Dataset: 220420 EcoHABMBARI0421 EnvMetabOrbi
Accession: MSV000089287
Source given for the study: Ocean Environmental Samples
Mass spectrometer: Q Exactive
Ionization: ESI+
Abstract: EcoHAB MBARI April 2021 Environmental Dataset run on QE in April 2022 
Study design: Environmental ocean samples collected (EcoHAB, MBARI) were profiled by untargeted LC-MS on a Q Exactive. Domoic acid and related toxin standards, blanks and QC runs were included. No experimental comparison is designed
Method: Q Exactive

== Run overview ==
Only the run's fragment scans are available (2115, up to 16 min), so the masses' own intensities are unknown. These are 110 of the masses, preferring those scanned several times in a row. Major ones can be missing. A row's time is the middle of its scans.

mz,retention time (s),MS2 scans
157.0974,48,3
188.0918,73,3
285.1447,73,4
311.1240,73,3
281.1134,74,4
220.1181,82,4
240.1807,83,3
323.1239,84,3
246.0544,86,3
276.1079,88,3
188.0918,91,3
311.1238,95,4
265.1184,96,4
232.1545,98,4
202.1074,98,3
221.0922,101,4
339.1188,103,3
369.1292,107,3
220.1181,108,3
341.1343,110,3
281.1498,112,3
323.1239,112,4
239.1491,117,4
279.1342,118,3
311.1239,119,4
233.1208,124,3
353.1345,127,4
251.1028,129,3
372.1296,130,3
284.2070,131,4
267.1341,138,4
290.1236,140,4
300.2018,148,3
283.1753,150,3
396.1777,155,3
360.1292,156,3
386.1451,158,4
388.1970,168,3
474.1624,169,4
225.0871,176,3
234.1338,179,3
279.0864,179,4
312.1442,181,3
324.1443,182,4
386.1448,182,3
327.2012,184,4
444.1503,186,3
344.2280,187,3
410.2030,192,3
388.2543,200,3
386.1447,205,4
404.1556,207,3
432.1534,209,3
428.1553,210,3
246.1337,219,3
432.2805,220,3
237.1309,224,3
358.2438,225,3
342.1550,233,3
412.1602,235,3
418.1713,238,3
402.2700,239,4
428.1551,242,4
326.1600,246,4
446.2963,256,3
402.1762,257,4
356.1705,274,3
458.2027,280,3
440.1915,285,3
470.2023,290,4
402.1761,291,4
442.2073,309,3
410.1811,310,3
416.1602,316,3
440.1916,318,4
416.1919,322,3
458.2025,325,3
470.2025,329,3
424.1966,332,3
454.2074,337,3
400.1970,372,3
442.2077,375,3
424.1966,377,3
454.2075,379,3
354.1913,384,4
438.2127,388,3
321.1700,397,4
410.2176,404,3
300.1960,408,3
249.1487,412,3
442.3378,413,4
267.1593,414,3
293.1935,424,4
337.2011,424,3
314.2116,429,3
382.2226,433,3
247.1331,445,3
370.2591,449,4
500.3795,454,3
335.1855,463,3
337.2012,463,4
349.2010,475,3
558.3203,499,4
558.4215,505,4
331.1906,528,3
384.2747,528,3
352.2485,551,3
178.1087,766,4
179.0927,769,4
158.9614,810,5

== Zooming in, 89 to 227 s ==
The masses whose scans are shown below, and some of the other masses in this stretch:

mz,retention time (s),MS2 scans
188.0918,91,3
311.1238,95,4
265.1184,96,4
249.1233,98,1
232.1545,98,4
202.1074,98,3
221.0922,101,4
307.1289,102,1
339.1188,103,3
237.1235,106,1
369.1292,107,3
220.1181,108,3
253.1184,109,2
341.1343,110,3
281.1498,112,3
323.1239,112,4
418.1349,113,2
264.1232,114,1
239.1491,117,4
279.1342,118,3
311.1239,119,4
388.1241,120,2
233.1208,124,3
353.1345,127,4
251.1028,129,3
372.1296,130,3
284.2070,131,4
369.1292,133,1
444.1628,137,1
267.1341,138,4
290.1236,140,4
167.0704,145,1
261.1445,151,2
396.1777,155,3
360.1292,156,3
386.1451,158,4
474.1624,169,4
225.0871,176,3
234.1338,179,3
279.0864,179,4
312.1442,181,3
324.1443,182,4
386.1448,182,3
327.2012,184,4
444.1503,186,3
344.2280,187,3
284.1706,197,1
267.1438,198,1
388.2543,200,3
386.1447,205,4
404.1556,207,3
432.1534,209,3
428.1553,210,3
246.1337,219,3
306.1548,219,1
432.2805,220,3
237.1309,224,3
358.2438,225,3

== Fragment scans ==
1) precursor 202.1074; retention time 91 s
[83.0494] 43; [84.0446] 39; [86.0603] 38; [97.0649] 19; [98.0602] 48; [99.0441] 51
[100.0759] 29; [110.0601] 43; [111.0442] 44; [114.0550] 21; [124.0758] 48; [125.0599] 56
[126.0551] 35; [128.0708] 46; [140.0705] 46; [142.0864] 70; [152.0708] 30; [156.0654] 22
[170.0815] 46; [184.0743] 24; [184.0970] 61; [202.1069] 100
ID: Fragment formulas: 184.0970 C9H14NO3+, 142.0864 C7H12NO2+. The ion is best explained as C9H16NO4+.

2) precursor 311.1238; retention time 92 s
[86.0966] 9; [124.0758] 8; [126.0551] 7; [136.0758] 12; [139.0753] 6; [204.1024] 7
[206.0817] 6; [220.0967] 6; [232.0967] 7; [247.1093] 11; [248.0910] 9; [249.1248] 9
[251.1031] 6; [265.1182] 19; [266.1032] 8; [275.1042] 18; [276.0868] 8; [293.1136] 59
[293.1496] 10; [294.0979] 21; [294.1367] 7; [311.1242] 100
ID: Assigned ions: 294.0979 C14H16NO6+, 293.1136 C14H17N2O5+. Ion C14H19N2O6+, likely [M+H]+ of C14H18N2O6; structure open. Estimated probability 0.86.

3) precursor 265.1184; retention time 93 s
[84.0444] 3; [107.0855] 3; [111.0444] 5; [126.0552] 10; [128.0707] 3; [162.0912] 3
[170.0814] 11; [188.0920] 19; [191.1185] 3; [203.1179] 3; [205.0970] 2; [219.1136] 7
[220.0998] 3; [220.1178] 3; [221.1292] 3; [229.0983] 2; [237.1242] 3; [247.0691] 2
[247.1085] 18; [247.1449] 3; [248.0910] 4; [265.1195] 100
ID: Peaks explained: 247.1085 C13H15N2O3+, 188.0920 C8H14NO4+, 170.0814 C8H12NO3+. Composition C13H17N2O4+; not identified further. Estimated probability 0.99.

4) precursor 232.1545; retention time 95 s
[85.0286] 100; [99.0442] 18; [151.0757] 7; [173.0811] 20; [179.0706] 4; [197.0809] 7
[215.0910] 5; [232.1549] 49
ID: Assigned product ions: 173.0811 C8H13O4+, 151.0757 C9H11O2+, 99.0442 C5H7O2+, 85.0286 C4H5O2+. Level 3: CAR 4:0 | C11H21NO4 | [M+H]+.

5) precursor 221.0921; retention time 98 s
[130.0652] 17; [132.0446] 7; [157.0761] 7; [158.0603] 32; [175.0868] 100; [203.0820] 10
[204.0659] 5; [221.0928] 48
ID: Assigned product ions: 203.0820 C11H11N2O2+, 175.0868 C10H11N2O+, 158.0603 C10H8NO+, 130.0652 C9H8N+. Composition C11H13N2O3+; not identified further. Estimated probability 1.00. Likely class: Indoles and derivatives.

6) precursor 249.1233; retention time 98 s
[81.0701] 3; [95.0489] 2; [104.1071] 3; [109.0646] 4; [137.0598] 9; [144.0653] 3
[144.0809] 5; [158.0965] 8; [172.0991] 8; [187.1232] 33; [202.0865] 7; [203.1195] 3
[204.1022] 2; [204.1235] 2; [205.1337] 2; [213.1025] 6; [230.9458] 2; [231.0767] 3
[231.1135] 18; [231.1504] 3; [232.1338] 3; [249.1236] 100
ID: Composition C13H17N2O3+; not identified further. Estimated probability 1.00.

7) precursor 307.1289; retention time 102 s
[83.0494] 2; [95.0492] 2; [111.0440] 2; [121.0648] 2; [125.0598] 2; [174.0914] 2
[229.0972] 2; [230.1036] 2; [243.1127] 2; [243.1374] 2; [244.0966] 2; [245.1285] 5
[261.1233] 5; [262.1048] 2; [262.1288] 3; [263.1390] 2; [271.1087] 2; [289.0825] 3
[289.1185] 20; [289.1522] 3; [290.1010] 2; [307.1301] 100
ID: Peaks explained: 289.1185 C15H17N2O4+, 245.1285 C14H17N2O2+. Composition C15H19N2O5+; not identified further. Estimated probability 1.00.

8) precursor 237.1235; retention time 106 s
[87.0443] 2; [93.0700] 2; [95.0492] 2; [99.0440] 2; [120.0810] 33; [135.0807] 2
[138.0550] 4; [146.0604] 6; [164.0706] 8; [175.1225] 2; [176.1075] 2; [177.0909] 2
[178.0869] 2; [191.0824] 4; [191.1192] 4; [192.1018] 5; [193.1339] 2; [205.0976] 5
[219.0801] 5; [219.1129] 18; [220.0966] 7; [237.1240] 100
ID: Composition C12H17N2O3+; not identified further. Estimated probability 1.00.

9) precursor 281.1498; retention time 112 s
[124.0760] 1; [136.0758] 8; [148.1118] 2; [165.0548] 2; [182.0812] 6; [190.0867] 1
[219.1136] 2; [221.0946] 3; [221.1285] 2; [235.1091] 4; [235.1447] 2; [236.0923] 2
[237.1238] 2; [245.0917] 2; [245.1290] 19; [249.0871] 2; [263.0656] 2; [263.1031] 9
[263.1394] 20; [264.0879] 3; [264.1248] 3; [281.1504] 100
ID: Fragment formulas: 263.1394 C14H19N2O3+, 245.1290 C14H17N2O2+, 182.0812 C9H12NO3+, 136.0758 C8H10NO+. Composition C14H21N2O4+; not identified further. Estimated probability 0.95.

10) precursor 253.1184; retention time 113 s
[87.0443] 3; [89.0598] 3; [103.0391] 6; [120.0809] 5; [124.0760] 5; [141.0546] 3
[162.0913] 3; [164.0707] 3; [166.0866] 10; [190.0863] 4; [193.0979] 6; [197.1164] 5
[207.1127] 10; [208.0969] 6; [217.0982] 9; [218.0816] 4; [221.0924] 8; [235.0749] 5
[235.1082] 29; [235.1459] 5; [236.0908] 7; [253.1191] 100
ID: Assigned product ions: 235.1082 C12H15N2O3+, 221.0924 C11H13N2O3+, 217.0982 C12H13N2O2+, 207.1127 C11H15N2O2+, 193.0979 C10H13N2O2+, 166.0866 C9H12NO2+. Composition C12H17N2O4+; not identified further. Estimated probability 0.99.

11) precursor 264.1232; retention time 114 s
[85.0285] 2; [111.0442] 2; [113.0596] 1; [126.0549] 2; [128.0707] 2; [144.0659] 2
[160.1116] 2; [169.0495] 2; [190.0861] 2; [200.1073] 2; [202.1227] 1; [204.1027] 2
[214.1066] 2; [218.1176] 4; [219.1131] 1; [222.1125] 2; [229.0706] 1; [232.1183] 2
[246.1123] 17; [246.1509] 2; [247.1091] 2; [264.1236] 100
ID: Assigned product ions: 246.1123 C14H16NO3+, 218.1176 C13H16NO2+. Composition C14H18NO4+; not identified further. Estimated probability 1.00.

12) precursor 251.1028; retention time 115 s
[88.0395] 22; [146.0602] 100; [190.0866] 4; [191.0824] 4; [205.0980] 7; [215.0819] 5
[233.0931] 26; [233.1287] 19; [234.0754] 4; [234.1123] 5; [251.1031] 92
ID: Peaks explained: 233.0931 C12H13N2O3+, 146.0602 C9H8NO+. Composition C12H15N2O4+; not identified further. Estimated probability 1.00.

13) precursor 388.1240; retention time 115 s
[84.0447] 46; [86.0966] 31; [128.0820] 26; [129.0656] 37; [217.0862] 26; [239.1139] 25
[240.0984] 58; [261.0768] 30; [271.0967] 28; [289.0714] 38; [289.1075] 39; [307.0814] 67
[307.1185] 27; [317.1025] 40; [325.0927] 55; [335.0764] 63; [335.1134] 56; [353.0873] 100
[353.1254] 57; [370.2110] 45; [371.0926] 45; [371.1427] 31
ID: Assigned product ions: 353.0873 C16H17O9+, 335.0764 C16H15O8+, 325.0927 C15H17O8+, 307.0814 C15H15O7+. Composition C16H22NO10+; not identified further. Estimated probability 0.98.

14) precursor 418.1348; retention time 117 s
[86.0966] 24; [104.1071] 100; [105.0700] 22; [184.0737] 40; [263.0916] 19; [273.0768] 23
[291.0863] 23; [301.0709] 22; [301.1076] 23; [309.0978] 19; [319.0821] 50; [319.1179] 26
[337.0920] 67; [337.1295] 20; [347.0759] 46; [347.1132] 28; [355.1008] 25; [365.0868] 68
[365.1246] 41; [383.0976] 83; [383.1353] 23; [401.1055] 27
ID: Assigned ions: 383.0976 C17H19O10+, 365.0868 C17H17O9+, 337.0920 C16H17O8+, 319.0821 C16H15O7+. Precursor ion composition C17H24NO11+; no structure assigned.

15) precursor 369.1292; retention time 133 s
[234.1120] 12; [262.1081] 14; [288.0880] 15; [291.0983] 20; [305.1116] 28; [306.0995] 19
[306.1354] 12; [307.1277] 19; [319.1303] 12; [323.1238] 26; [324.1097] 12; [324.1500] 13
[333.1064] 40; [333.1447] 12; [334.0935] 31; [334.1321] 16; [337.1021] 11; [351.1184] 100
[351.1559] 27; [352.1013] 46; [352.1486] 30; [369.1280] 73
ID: Fragment formulas: 351.1184 C16H19N2O7+, 334.0935 C16H16NO7+, 323.1238 C15H19N2O6+, 291.0983 C14H15N2O5+. Composition C16H21N2O8+; not identified further. Estimated probability 0.94.

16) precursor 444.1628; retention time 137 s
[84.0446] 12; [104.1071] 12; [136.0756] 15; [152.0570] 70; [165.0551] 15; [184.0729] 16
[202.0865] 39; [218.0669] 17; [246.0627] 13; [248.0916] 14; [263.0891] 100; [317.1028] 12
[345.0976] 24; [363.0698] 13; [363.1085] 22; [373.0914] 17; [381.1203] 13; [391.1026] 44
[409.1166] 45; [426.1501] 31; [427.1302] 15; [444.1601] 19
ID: Assigned product ions: 263.0891 C10H11N6O3+, 202.0865 C12H12NO2+, 152.0570 C5H6N5O+. Ion C19H22N7O6+, likely [M+H]+ of C19H21N7O6; structure open. Estimated probability 0.90. Likely class: Carboxylic acids and derivatives.

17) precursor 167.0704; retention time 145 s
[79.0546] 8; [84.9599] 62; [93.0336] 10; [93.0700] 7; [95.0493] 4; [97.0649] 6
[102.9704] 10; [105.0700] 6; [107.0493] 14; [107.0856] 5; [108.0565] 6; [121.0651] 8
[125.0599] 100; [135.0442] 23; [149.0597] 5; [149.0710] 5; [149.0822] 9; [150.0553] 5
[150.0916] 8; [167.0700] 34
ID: Assigned product ions: 135.0442 C8H7O2+, 125.0599 C7H9O2+. Composition C9H11O3+; not identified further. Estimated probability 1.00.

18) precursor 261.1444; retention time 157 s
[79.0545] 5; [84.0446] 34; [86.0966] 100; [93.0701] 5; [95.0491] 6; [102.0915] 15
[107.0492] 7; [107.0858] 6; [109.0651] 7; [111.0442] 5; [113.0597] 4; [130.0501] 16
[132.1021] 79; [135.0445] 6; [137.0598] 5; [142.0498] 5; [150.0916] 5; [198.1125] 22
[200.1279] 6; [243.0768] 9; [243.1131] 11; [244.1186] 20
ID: Fragments: 244.1186 C11H18NO5+, 198.1125 C10H16NO3+, 132.1021 C6H14NO2+, 130.0501 C5H8NO3+, 86.0966 C5H12N+, 84.0446 C4H6NO+. Ion C11H21N2O5+, likely [M+H]+ of C11H20N2O5; structure open. Estimated probability 0.95.

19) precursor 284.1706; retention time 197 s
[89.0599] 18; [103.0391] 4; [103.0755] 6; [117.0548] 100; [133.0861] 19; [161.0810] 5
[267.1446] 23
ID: Losses from the precursor: NH3 to 267.1446. Assigned product ions: 267.1446 C11H23O7+, 133.0861 C6H13O3+, 117.0548 C5H9O3+. [M+NH4]+ of C11H22O7; best candidate, uncertain: COC(=O)COCCOCCOCCOCCO. Estimated probability 0.69. Likely class: Carboxylic acids and derivatives.
Possible structures for C11H22O7 [M+NH4]+ (probability):
- 0.69 COC(=O)COCCOCCOCCOCCO
- 0.31 not listed

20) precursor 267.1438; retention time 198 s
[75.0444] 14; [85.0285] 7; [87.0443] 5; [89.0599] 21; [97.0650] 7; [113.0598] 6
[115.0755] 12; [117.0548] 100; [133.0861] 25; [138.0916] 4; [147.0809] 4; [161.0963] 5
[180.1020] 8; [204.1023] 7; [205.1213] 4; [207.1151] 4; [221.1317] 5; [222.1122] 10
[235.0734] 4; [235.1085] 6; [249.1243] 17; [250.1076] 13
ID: Appears at about the same time as scan 19, and the two masses fit one molecule, C11H22O7, as [M+NH4]+ there and [M+H]+ here. So this ion is probably C11H23O7+.
Possible structures for C11H22O7 [M+H]+ (probability):
- 0.22 COC(=O)COCCOCCOCCOCCO
- 0.78 not listed

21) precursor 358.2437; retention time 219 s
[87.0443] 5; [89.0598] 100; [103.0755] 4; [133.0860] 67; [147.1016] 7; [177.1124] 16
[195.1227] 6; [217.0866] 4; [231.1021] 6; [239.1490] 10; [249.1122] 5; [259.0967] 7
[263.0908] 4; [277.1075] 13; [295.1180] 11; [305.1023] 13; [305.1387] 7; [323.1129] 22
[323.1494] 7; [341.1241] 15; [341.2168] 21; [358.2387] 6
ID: Peaks explained: 341.2168 C15H33O8+, 239.1490 C10H23O6+, 177.1124 C8H17O4+, 147.1016 C7H15O3+, 133.0860 C6H13O3+, 89.0598 C4H9O2+. Ion C15H36NO8+, likely [M+NH4]+ of C15H32O8; structure open. Estimated probability 1.00. Likely class: Organooxygen compounds.
Possible structures for C15H32O8 [M+NH4]+ (probability):
- 0.08 COCCOCCOCCOCCOCCOCCOCCO
- 0.05 OCCCOCCOCCOCCOCCOCCOCCO
- 0.87 not listed

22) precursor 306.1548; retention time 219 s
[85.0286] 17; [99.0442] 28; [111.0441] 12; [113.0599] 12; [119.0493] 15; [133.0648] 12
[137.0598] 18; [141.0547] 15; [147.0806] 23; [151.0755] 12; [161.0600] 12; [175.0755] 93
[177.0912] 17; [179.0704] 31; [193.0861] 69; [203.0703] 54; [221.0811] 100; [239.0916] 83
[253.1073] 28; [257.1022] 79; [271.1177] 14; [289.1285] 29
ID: Assigned product ions: 239.0916 C12H15O5+, 221.0811 C12H13O4+, 175.0755 C11H11O2+. Ion C13H24NO7+, likely [M+NH4]+ of C13H20O7; structure open. Estimated probability 0.99.

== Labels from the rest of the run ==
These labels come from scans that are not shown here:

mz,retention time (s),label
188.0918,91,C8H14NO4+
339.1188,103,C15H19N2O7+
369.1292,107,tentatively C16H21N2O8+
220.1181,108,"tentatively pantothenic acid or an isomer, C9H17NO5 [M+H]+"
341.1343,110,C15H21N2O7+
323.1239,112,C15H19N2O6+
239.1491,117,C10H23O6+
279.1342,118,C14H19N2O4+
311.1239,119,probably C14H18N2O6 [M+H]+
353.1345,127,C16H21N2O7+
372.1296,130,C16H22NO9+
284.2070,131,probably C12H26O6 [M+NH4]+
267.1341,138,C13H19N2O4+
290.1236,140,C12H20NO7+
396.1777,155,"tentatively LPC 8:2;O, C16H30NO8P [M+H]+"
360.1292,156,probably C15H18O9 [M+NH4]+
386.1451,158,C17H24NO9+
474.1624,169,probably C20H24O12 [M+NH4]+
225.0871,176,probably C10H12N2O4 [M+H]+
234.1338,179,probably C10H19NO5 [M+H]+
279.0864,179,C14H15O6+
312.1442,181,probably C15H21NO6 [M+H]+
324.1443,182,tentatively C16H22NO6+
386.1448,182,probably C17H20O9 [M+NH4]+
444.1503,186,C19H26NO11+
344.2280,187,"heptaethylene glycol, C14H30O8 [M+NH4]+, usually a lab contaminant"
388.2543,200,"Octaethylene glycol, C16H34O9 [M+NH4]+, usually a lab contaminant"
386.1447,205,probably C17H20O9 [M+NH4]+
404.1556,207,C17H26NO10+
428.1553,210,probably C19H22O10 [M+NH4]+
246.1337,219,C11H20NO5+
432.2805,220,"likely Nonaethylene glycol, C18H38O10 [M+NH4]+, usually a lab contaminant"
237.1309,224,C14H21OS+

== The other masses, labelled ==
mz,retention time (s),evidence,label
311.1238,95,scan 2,probably C14H18N2O6 [M+H]+
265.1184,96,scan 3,C13H17N2O4+
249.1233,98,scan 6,C13H17N2O3+
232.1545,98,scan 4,"CAR 4:0, C11H21NO4 [M+H]+"
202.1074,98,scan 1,C9H16NO4+
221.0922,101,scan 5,C11H13N2O3+
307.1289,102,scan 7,C15H19N2O5+
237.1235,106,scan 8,C12H17N2O3+
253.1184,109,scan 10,C12H17N2O4+
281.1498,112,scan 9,C14H21N2O4+
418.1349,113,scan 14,C17H24NO11+
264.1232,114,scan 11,C14H18NO4+
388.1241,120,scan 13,C16H22NO10+
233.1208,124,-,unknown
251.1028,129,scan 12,C12H15N2O4+
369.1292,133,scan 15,C16H21N2O8+
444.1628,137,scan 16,probably C19H21N7O6 [M+H]+
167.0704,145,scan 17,C9H11O3+
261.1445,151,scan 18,probably C11H20N2O5 [M+H]+
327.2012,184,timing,"probably [M+H]+ of the molecule that gives 344.2280 (heptaethylene glycol), usually a lab contaminant"
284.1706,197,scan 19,"tentatively COC(=O)COCCOCCOCCOCCO, C11H22O7 [M+NH4]+, usually a lab contaminant"
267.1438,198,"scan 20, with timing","probably [M+H]+ of the molecule that gives 284.1706 (tentatively COC(=O)COCCOCCOCCOCCO), usually a lab contaminant"
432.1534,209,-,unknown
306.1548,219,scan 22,probably C13H20O7 [M+NH4]+
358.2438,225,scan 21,"probably C15H32O8 [M+NH4]+, in a PEG-type series, so probably a contaminant"

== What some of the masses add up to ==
- At 187 s, 2 masses probably come from one molecule, heptaethylene glycol (C14H30O8), usually a lab contaminant: 344.2280 [M+NH4]+ and 327.2012 [M+H]+.
- At 197 s, 2 masses probably come from one molecule, tentatively COC(=O)COCCOCCOCCOCCO (C11H22O7), usually a lab contaminant: 284.1706 [M+NH4]+ and 267.1438 [M+H]+.